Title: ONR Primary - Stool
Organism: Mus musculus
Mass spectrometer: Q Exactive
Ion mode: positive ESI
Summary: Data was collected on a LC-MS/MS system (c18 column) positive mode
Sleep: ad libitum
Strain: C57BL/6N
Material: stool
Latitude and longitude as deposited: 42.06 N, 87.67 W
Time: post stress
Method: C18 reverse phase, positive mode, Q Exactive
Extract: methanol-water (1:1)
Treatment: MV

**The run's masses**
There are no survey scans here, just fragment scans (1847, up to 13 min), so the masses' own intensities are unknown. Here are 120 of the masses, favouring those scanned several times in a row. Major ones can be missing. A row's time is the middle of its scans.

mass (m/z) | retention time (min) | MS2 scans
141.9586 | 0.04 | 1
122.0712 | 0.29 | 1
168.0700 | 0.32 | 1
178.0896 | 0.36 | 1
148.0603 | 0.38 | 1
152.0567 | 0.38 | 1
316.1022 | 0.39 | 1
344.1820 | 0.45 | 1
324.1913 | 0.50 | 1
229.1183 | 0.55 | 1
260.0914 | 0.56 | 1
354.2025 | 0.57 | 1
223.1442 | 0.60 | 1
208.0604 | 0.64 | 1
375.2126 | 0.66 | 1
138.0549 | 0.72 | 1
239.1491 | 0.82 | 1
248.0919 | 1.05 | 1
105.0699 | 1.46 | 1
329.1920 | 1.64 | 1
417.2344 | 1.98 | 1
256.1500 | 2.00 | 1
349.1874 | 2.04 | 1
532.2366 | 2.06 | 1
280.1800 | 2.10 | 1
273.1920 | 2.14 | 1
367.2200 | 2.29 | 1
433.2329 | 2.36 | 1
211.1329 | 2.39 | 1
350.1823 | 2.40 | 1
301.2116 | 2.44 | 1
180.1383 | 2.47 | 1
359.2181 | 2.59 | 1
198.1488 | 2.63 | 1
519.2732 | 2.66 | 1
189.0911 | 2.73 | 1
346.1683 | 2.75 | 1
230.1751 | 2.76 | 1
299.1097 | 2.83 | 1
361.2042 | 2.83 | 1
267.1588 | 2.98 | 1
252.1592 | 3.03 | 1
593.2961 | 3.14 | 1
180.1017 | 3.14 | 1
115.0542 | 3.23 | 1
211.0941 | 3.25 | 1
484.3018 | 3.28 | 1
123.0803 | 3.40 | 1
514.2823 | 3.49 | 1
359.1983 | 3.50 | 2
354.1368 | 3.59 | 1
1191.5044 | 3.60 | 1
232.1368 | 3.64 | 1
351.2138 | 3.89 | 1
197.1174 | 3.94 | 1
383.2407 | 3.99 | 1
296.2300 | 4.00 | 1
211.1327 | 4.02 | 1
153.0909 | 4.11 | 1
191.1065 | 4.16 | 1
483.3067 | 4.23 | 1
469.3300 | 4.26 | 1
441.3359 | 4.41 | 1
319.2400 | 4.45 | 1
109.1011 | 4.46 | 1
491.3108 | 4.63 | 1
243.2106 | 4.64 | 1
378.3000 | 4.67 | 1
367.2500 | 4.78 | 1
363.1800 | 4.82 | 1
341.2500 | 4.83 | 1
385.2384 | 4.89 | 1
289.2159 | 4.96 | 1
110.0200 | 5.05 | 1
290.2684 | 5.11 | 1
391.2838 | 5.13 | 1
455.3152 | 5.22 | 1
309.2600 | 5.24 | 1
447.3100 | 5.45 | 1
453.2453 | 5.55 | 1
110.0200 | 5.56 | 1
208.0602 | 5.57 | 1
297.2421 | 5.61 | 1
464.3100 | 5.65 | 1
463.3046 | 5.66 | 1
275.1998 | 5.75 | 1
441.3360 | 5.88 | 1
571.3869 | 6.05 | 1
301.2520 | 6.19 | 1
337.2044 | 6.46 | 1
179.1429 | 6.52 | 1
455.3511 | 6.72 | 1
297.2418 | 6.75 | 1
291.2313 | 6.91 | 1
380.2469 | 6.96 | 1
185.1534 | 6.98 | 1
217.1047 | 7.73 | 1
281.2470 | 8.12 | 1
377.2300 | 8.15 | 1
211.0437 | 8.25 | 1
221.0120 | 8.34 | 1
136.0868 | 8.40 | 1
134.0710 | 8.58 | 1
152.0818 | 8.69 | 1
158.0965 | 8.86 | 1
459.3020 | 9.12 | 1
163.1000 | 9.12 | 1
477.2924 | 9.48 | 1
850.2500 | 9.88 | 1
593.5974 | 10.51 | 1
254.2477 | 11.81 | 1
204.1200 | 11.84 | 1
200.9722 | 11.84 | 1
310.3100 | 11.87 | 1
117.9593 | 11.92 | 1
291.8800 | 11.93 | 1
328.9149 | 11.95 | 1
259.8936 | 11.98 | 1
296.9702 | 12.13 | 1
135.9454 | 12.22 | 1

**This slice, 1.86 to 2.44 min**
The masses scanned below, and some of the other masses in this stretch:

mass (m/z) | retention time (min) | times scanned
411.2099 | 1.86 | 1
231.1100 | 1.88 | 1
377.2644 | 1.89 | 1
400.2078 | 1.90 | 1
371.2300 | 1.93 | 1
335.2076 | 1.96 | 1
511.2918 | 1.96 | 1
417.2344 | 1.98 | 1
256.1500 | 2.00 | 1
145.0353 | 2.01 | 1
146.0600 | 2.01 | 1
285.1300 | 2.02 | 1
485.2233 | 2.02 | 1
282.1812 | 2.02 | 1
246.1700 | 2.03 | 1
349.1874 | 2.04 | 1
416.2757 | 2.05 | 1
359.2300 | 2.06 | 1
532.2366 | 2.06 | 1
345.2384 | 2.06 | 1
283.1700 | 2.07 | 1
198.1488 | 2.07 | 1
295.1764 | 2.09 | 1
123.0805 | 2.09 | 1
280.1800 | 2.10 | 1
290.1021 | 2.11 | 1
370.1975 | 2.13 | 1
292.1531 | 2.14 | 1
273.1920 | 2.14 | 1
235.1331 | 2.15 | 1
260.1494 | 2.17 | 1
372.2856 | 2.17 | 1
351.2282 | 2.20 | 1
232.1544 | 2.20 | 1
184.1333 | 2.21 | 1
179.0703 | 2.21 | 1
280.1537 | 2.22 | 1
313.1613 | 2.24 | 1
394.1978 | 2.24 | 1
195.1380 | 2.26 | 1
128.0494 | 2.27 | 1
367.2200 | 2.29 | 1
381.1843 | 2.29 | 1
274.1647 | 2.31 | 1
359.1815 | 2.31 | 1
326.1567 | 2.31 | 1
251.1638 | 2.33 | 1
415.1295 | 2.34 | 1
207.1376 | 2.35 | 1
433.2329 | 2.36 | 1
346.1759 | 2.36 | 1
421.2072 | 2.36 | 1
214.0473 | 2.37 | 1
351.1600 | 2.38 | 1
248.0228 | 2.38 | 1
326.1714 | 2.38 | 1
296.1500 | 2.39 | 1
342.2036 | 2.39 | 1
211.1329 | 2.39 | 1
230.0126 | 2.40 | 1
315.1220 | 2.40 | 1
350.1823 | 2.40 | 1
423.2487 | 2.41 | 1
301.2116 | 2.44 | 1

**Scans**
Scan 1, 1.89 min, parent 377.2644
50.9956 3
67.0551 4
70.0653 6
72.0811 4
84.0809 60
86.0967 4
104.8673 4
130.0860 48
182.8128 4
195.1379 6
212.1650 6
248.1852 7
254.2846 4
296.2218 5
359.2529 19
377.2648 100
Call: Ion C18H37N2O6+; neutral C18H36N2O6, RDBE 2; structure open.
Peaks:
  377.2648: precursor
  359.2529: C18H35N2O5+ (H2O lost)
  296.2218: C17H30NO3+
  248.1852: C12H26NO4+
  212.1650: C12H22NO2+
  195.1379: C12H19O2+
  130.0860: C6H12NO2+
  86.0967: C5H12N+
  84.0809: C5H10N+
  72.0811: C4H10N+
  70.0653: C4H8N+
  67.0551: C5H7+

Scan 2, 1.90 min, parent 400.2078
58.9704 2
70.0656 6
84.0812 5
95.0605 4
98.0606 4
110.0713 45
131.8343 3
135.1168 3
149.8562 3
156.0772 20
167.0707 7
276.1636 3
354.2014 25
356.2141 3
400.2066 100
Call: Tentative composition C18H30N3O7+. Another ion of the same compound would help confirm this.
Peaks:
  400.2066: precursor
  354.2014: C17H28N3O5+ (CH2O2 lost)
  167.0707: C9H11O3+
  156.0772: C6H10N3O2+
  135.1168: C10H15+
  110.0713: C5H8N3+
  98.0606: C5H8NO+
  95.0605: C5H7N2+
  84.0812: C5H10N+
  70.0656: C4H8N+

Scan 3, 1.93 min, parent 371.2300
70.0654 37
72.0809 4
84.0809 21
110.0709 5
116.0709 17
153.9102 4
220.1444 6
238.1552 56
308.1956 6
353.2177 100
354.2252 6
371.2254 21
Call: Tentative composition C17H31N4O5+. A better scan would help confirm this.
Peaks:
  371.2254: precursor
  353.2177: C17H29N4O4+ (H2O lost)
  308.1956: C16H26N3O3+ (CH5NO2 lost)
  238.1552: C12H20N3O2+
  220.1444: C12H18N3O+
  116.0709: C5H10NO2+
  110.0709: C5H8N3+
  84.0809: C5H10N+
  72.0809: C4H10N+
  70.0654: C4H8N+

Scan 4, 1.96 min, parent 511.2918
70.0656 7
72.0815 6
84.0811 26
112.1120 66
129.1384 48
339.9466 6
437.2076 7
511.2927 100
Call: Ion C34H37F2N2+; neutral C34H36F2N2, RDBE 17; structure open.
Peaks:
  511.2927: precursor
  437.2076: C31H27F2+ (C3H10N2 lost)
  129.1384: C7H17N2+
  112.1120: C7H14N+
  84.0811: C5H10N+
  72.0815: C4H10N+
  70.0656: C4H8N+

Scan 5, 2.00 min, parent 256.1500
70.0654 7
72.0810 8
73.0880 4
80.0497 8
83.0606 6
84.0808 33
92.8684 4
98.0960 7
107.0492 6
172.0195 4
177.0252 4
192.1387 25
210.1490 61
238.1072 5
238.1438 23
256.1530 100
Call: Fragments with one fitting formula: 98.0960 C6H12N+, 84.0808 C5H10N+, 83.0606 C4H7N2+, 72.0810 C4H10N+, 70.0654 C4H8N+. No confident formula. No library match.

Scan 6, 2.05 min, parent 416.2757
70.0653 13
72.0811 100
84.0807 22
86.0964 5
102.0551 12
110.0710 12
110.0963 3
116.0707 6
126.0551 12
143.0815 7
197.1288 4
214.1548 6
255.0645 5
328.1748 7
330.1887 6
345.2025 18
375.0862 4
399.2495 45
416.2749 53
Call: Best formula C20H37N3O6 as [M+H]+; not identified further.
Peaks:
  416.2749: precursor
  399.2495: C20H35N2O6+ (NH3 lost)
  345.2025: C16H29N2O6+ (C4H9N lost)
  328.1748: C16H26NO6+ (C4H12N2 lost)
  214.1548: C10H20N3O2+
  197.1288: C10H17N2O2+
  143.0815: C6H11N2O2+
  126.0551: C6H8NO2+
  116.0707: C5H10NO2+
  110.0710: C5H8N3+
  102.0551: C4H8NO2+
  86.0964: C5H12N+
  84.0807: C5H10N+
  72.0811: C4H10N+
  70.0653: C4H8N+

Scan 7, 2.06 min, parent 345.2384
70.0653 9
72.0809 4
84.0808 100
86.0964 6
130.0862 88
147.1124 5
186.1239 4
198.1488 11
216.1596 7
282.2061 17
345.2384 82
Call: Likely formula C17H32N2O5 ([M+H]+, ion C17H33N2O5+).
Possible structures for C17H32N2O5 [M+H]+ (probability):
  NCCCCC(NC(=O)CCCCCCCCCC(=O)O)C(=O)O (in silico): 0.15
  other: 0.85
Peaks:
  345.2384: precursor
  282.2061: C16H28NO3+ (CH5NO2 lost)
  216.1596: C11H22NO3+
  198.1488: C11H20NO2+
  147.1124: C6H15N2O2+
  130.0862: C6H12NO2+
  86.0964: C5H12N+
  84.0808: C5H10N+
  72.0809: C4H10N+
  70.0653: C4H8N+

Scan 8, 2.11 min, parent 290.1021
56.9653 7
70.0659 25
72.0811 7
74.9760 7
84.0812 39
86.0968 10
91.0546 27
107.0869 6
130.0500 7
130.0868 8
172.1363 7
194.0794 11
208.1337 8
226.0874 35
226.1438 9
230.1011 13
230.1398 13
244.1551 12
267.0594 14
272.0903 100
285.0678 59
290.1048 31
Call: Tentative composition C15H16NO5+.

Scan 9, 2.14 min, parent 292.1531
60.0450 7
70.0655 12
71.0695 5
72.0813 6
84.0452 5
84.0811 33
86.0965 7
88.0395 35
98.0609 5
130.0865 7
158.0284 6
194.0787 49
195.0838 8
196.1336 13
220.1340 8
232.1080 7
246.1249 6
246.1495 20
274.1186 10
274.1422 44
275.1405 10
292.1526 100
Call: Losses from the precursor: H2O to 274.1422. Fragments with one fitting formula: 130.0865 C6H12NO2+, 88.0395 C3H6NO2+, 86.0965 C5H12N+, 84.0811 C5H10N+, 72.0813 C4H10N+, 70.0655 C4H8N+, 60.0450 C2H6NO+. No confident formula. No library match.

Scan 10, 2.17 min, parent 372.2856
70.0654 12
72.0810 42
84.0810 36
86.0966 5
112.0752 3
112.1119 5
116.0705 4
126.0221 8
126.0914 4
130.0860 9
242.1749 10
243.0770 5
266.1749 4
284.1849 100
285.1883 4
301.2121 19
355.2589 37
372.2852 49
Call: C19H38N3O4+ fits the precursor's mass; [M+H]+ of C19H37N3O4. Structure not assigned.
Peaks:
  372.2852: precursor
  355.2589: C19H35N2O4+ (NH3 lost)
  301.2121: C15H29N2O4+ (C4H9N lost)
  284.1849: C15H26NO4+ (C4H12N2 lost)
  242.1749: C13H24NO3+
  130.0860: C6H12NO2+
  126.0914: C7H12NO+
  116.0705: C5H10NO2+
  112.1119: C7H14N+
  86.0966: C5H12N+
  84.0810: C5H10N+
  72.0810: C4H10N+
  70.0654: C4H8N+

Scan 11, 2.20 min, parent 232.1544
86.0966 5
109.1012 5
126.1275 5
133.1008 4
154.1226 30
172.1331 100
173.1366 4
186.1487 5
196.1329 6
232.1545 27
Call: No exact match. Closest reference: a known compound, CCNC(C(=O)O)C(C)OC(C)=O ([M+H]+ 190.1074), shifted by +42.0470 (+C3H6). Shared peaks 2, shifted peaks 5. Ion C11H22NO4+, neutral C11H21NO4. The scaffold is a hypothesis.
Peaks:
  232.1545: precursor
  186.1487: C10H20NO2+ (CH2O2 lost)
  172.1331: C9H18NO2+ (C2H4O2 lost)
  154.1226: C9H16NO+ (C2H6O3 lost)
  126.1275: C8H16N+
  86.0966: C5H12N+

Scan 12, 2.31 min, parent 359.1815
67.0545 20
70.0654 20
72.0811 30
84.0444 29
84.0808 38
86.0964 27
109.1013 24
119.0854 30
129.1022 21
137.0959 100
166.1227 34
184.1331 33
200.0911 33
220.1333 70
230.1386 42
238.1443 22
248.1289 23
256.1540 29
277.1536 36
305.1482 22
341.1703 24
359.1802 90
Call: Tentative composition C16H27N2O7+.
Peaks:
  359.1802: precursor
  341.1703: C16H25N2O6+ (H2O lost)
  277.1536: C15H21N2O3+
  256.1540: C13H22NO4+
  248.1289: C14H18NO3+
  238.1443: C13H20NO3+
  230.1386: C11H20NO4+
  220.1333: C13H18NO2+
  200.0911: C9H14NO4+
  184.1331: C10H18NO2+
  166.1227: C10H16NO+
  137.0959: C9H13O+
  129.1022: C6H13N2O+
  119.0854: C9H11+
  109.1013: C8H13+
  86.0964: C5H12N+
  84.0808: C5H10N+
  84.0444: C4H6NO+
  72.0811: C4H10N+
  70.0654: C4H8N+
  67.0545: C5H7+

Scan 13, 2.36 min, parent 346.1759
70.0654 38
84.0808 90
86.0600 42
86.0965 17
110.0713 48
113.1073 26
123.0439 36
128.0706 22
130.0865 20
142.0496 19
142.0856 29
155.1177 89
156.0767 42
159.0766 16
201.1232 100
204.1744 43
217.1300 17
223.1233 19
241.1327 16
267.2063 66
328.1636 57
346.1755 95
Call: Tentative composition C18H24N3O4+. Another ion of the same compound would help confirm this.
Peaks:
  346.1755: precursor
  241.1327: C15H17N2O+
  223.1233: C15H15N2+
  204.1744: C14H22N+
  201.1232: C9H17N2O3+
  159.0766: C6H11N2O3+
  156.0767: C6H10N3O2+
  155.1177: C8H15N2O+
  142.0856: C7H12NO2+
  142.0496: C6H8NO3+
  130.0865: C6H12NO2+
  128.0706: C6H10NO2+
  123.0439: C7H7O2+
  113.1073: C6H13N2+
  110.0713: C5H8N3+
  86.0965: C5H12N+
  86.0600: C4H8NO+
  84.0808: C5H10N+
  70.0654: C4H8N+

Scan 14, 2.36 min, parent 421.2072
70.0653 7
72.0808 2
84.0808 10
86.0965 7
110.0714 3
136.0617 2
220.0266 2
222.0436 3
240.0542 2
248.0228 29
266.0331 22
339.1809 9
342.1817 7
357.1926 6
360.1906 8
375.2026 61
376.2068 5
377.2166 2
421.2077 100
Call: Tentative composition C20H29N4O6+.
Peaks:
  421.2077: precursor
  375.2026: C19H27N4O4+ (CH2O2 lost)
  360.1906: C19H26N3O4+ (CH3NO2 lost)
  357.1926: C19H25N4O3+ (CH2O2 + H2O lost)
  342.1817: C19H24N3O3+ (CH5NO3 lost)
  110.0714: C5H8N3+
  86.0965: C5H12N+
  84.0808: C5H10N+
  70.0653: C4H8N+

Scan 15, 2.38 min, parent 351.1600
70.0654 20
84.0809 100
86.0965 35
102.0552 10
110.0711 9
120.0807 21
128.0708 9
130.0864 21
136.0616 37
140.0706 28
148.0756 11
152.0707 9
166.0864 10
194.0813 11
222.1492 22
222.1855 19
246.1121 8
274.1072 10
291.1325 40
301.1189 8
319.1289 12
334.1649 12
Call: Fragments with one fitting formula: 152.0707 C8H10NO2+, 140.0706 C7H10NO2+, 136.0616 C5H6N5+, 130.0864 C6H12NO2+, 128.0708 C6H10NO2+, 120.0807 C8H10N+, 110.0711 C5H8N3+, 102.0552 C4H8NO2+, 86.0965 C5H12N+, 84.0809 C5H10N+, 70.0654 C4H8N+. No confident formula. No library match.

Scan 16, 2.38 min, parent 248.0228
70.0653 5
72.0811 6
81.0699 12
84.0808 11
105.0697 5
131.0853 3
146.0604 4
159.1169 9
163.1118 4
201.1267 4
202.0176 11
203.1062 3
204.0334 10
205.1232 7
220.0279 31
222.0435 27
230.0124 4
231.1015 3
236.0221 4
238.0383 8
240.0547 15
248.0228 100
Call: Likely calcium adduct ion: CaC10H10NO4+.

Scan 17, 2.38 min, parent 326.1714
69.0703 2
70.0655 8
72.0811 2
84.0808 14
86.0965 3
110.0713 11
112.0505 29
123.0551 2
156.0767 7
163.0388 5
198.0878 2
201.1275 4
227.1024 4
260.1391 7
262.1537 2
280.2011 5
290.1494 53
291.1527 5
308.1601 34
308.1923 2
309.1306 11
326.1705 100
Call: Tentative composition C15H24N3O5+. The call may need more than this one scan.
Peaks:
  326.1705: precursor
  308.1601: C15H22N3O4+ (H2O lost)
  290.1494: C15H20N3O3+ (2 H2O lost)
  260.1391: C14H18N3O2+
  227.1024: C10H15N2O4+ (C5H9NO lost)
  201.1275: C14H17O+
  198.0878: C8H12N3O3+
  163.0388: C9H7O3+
  156.0767: C6H10N3O2+
  123.0551: C6H7N2O+
  112.0505: C4H6N3O+
  110.0713: C5H8N3+
  86.0965: C5H12N+
  84.0808: C5H10N+
  70.0655: C4H8N+
  69.0703: C5H9+

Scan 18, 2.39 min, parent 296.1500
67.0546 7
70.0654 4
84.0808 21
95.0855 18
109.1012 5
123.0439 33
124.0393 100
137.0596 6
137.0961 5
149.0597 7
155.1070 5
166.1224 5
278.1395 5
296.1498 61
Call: Tentative formulas, best first: C15H22NO5+, score 0.85. The first would be C15H21NO5 as [M+H]+. Assuming C15H22NO5+: assigned ions: 278.1395 C15H20NO4+, 166.1224 C10H16NO+, 155.1070 C9H15O2+, 149.0597 C9H9O2+, 137.0961 C9H13O+, 137.0596 C8H9O2+, 124.0393 C6H6NO2+, 123.0439 C7H7O2+, 109.1012 C8H13+, 95.0855 C7H11+, 84.0808 C5H10N+, 70.0654 C4H8N+, 67.0546 C5H7+. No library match.

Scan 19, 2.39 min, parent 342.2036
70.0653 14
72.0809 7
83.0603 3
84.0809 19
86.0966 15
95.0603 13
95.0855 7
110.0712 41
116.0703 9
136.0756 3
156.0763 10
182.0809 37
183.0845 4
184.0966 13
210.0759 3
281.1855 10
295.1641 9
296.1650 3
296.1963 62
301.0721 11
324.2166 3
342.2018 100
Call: Formula C16H27N3O5 ([M+H]+), rings plus double bonds: 5. No structure assigned.
Peaks:
  342.2018: precursor
  296.1963: C15H26N3O3+ (CH2O2 lost)
  295.1641: C15H23N2O4+ (CH5NO lost)
  281.1855: C15H25N2O3+ (CH3NO2 lost)
  210.0759: C10H12NO4+
  184.0966: C9H14NO3+
  182.0809: C9H12NO3+
  156.0763: C6H10N3O2+
  136.0756: C8H10NO+
  116.0703: C5H10NO2+
  110.0712: C5H8N3+
  95.0855: C7H11+
  95.0603: C5H7N2+
  86.0966: C5H12N+
  84.0809: C5H10N+
  83.0603: C4H7N2+
  72.0809: C4H10N+
  70.0653: C4H8N+

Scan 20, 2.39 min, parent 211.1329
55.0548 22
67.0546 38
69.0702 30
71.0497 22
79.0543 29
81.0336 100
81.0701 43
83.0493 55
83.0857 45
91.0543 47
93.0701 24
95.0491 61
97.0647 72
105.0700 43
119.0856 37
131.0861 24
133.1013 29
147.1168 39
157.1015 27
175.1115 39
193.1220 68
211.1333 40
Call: Losses from the precursor: H2O to 193.1220, 2 H2O to 175.1115, 3 H2O to 157.1015, CH2O2 + H2O to 147.1168. Fragments with one fitting formula: 147.1168 C11H15+, 133.1013 C10H13+, 119.0856 C9H11+, 105.0700 C8H9+, 97.0647 C6H9O+, 95.0491 C6H7O+, 93.0701 C7H9+, 91.0543 C7H7+, 83.0857 C6H11+, 83.0493 C5H7O+, 81.0701 C6H9+, 81.0336 C5H5O+, 79.0543 C6H7+, 71.0497 C4H7O+, 69.0702 C5H9+, 67.0546 C5H7+, 55.0548 C4H7+. No confident formula. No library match.

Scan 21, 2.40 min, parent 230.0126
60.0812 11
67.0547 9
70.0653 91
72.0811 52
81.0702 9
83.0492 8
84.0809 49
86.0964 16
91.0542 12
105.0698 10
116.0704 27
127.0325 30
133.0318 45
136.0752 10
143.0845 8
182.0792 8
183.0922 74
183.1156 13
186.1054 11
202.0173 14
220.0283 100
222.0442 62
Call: Losses from the precursor: CO to 202.0173. Fragments with one fitting formula: 91.0542 C7H7+, 83.0492 C5H7O+, 67.0547 C5H7+. No confident formula. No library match.

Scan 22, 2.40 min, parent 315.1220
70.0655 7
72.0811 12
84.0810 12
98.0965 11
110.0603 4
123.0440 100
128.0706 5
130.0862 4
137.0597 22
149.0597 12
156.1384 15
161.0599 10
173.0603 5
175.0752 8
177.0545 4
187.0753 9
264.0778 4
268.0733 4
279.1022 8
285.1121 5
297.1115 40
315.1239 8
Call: Losses from the precursor: H2O to 297.1115. Fragments with one fitting formula: 156.1384 C9H18NO+, 123.0440 C7H7O2+, 98.0965 C6H12N+, 84.0810 C5H10N+, 72.0811 C4H10N+, 70.0655 C4H8N+. No confident formula. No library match.

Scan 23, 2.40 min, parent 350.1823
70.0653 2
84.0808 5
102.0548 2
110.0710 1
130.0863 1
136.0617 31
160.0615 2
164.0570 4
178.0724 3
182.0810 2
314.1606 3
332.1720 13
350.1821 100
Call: Level 4: C16H23N5O4 | [M+H]+.
Peaks:
  350.1821: precursor
  332.1720: C16H22N5O3+ (H2O lost)
  314.1606: C16H20N5O2+ (2 H2O lost)
  182.0810: C9H12NO3+
  178.0724: C7H8N5O+
  164.0570: C6H6N5O+
  160.0615: C7H6N5+
  136.0617: C5H6N5+
  102.0548: C4H8NO2+
  84.0808: C5H10N+
  70.0653: C4H8N+

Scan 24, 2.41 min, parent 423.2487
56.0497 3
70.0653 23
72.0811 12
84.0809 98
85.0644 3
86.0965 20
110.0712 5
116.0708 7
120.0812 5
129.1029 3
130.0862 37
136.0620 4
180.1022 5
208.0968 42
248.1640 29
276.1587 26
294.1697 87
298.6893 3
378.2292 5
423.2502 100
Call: Tentative formulas, best first: C22H35N2O6+, score 0.70. Assuming C22H35N2O6+: fragment formulas: 294.1697 C16H24NO4+, 276.1587 C16H22NO3+, 248.1640 C15H22NO2+, 208.0968 C11H14NO3+, 180.1022 C10H14NO2+, 130.0862 C6H12NO2+, 120.0812 C8H10N+, 116.0708 C5H10NO2+, 86.0965 C5H12N+, 84.0809 C5H10N+, 72.0811 C4H10N+, 70.0653 C4H8N+. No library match.

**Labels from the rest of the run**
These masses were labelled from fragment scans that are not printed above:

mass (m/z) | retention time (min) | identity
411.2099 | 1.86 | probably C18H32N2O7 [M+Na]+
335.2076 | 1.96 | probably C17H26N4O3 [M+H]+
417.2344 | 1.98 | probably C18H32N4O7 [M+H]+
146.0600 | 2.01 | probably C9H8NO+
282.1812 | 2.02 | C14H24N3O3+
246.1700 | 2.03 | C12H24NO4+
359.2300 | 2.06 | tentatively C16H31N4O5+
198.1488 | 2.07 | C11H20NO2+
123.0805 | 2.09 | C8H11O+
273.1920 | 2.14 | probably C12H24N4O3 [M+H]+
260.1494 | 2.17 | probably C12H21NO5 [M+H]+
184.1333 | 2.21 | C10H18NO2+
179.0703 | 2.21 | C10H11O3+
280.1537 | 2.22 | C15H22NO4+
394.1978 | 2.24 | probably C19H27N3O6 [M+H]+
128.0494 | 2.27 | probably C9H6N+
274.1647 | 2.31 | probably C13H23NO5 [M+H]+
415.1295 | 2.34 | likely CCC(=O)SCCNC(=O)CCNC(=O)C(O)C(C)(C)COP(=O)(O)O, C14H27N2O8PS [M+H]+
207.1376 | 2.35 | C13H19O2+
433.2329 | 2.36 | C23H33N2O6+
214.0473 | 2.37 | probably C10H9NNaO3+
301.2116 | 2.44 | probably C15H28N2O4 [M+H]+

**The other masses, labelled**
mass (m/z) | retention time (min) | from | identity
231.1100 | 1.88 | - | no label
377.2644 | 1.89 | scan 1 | C18H37N2O6+
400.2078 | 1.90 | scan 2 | tentatively C18H30N3O7+
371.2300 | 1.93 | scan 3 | tentatively C17H31N4O5+
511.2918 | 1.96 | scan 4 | C34H37F2N2+
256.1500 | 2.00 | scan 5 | no label
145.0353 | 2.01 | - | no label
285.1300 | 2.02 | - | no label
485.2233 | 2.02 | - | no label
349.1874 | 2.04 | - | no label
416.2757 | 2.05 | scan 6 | probably C20H37N3O6 [M+H]+
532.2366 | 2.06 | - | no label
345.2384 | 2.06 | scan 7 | probably C17H32N2O5 [M+H]+
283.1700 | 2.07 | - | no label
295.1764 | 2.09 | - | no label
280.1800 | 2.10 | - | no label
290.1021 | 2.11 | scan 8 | tentatively C15H16NO5+
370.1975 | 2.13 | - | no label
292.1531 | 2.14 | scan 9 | no label
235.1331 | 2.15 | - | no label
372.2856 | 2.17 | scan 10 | probably C19H37N3O4 [M+H]+
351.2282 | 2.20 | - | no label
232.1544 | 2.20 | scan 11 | probably C11H21NO4 [M+H]+
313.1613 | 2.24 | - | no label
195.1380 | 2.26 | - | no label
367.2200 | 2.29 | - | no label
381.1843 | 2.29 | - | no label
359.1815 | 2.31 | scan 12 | tentatively C16H27N2O7+
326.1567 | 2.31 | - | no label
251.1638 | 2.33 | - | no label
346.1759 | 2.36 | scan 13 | tentatively C18H24N3O4+
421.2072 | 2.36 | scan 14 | tentatively C20H29N4O6+
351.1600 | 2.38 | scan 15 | no label
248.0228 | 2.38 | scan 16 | probably a calcium adduct ion
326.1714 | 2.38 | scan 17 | tentatively C15H24N3O5+
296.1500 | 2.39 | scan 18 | no label
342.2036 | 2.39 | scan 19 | probably C16H27N3O5 [M+H]+
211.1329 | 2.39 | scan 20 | no label
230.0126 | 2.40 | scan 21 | no label
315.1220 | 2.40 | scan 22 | no label
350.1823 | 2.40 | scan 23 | probably C16H23N5O4 [M+H]+
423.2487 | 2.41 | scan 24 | no label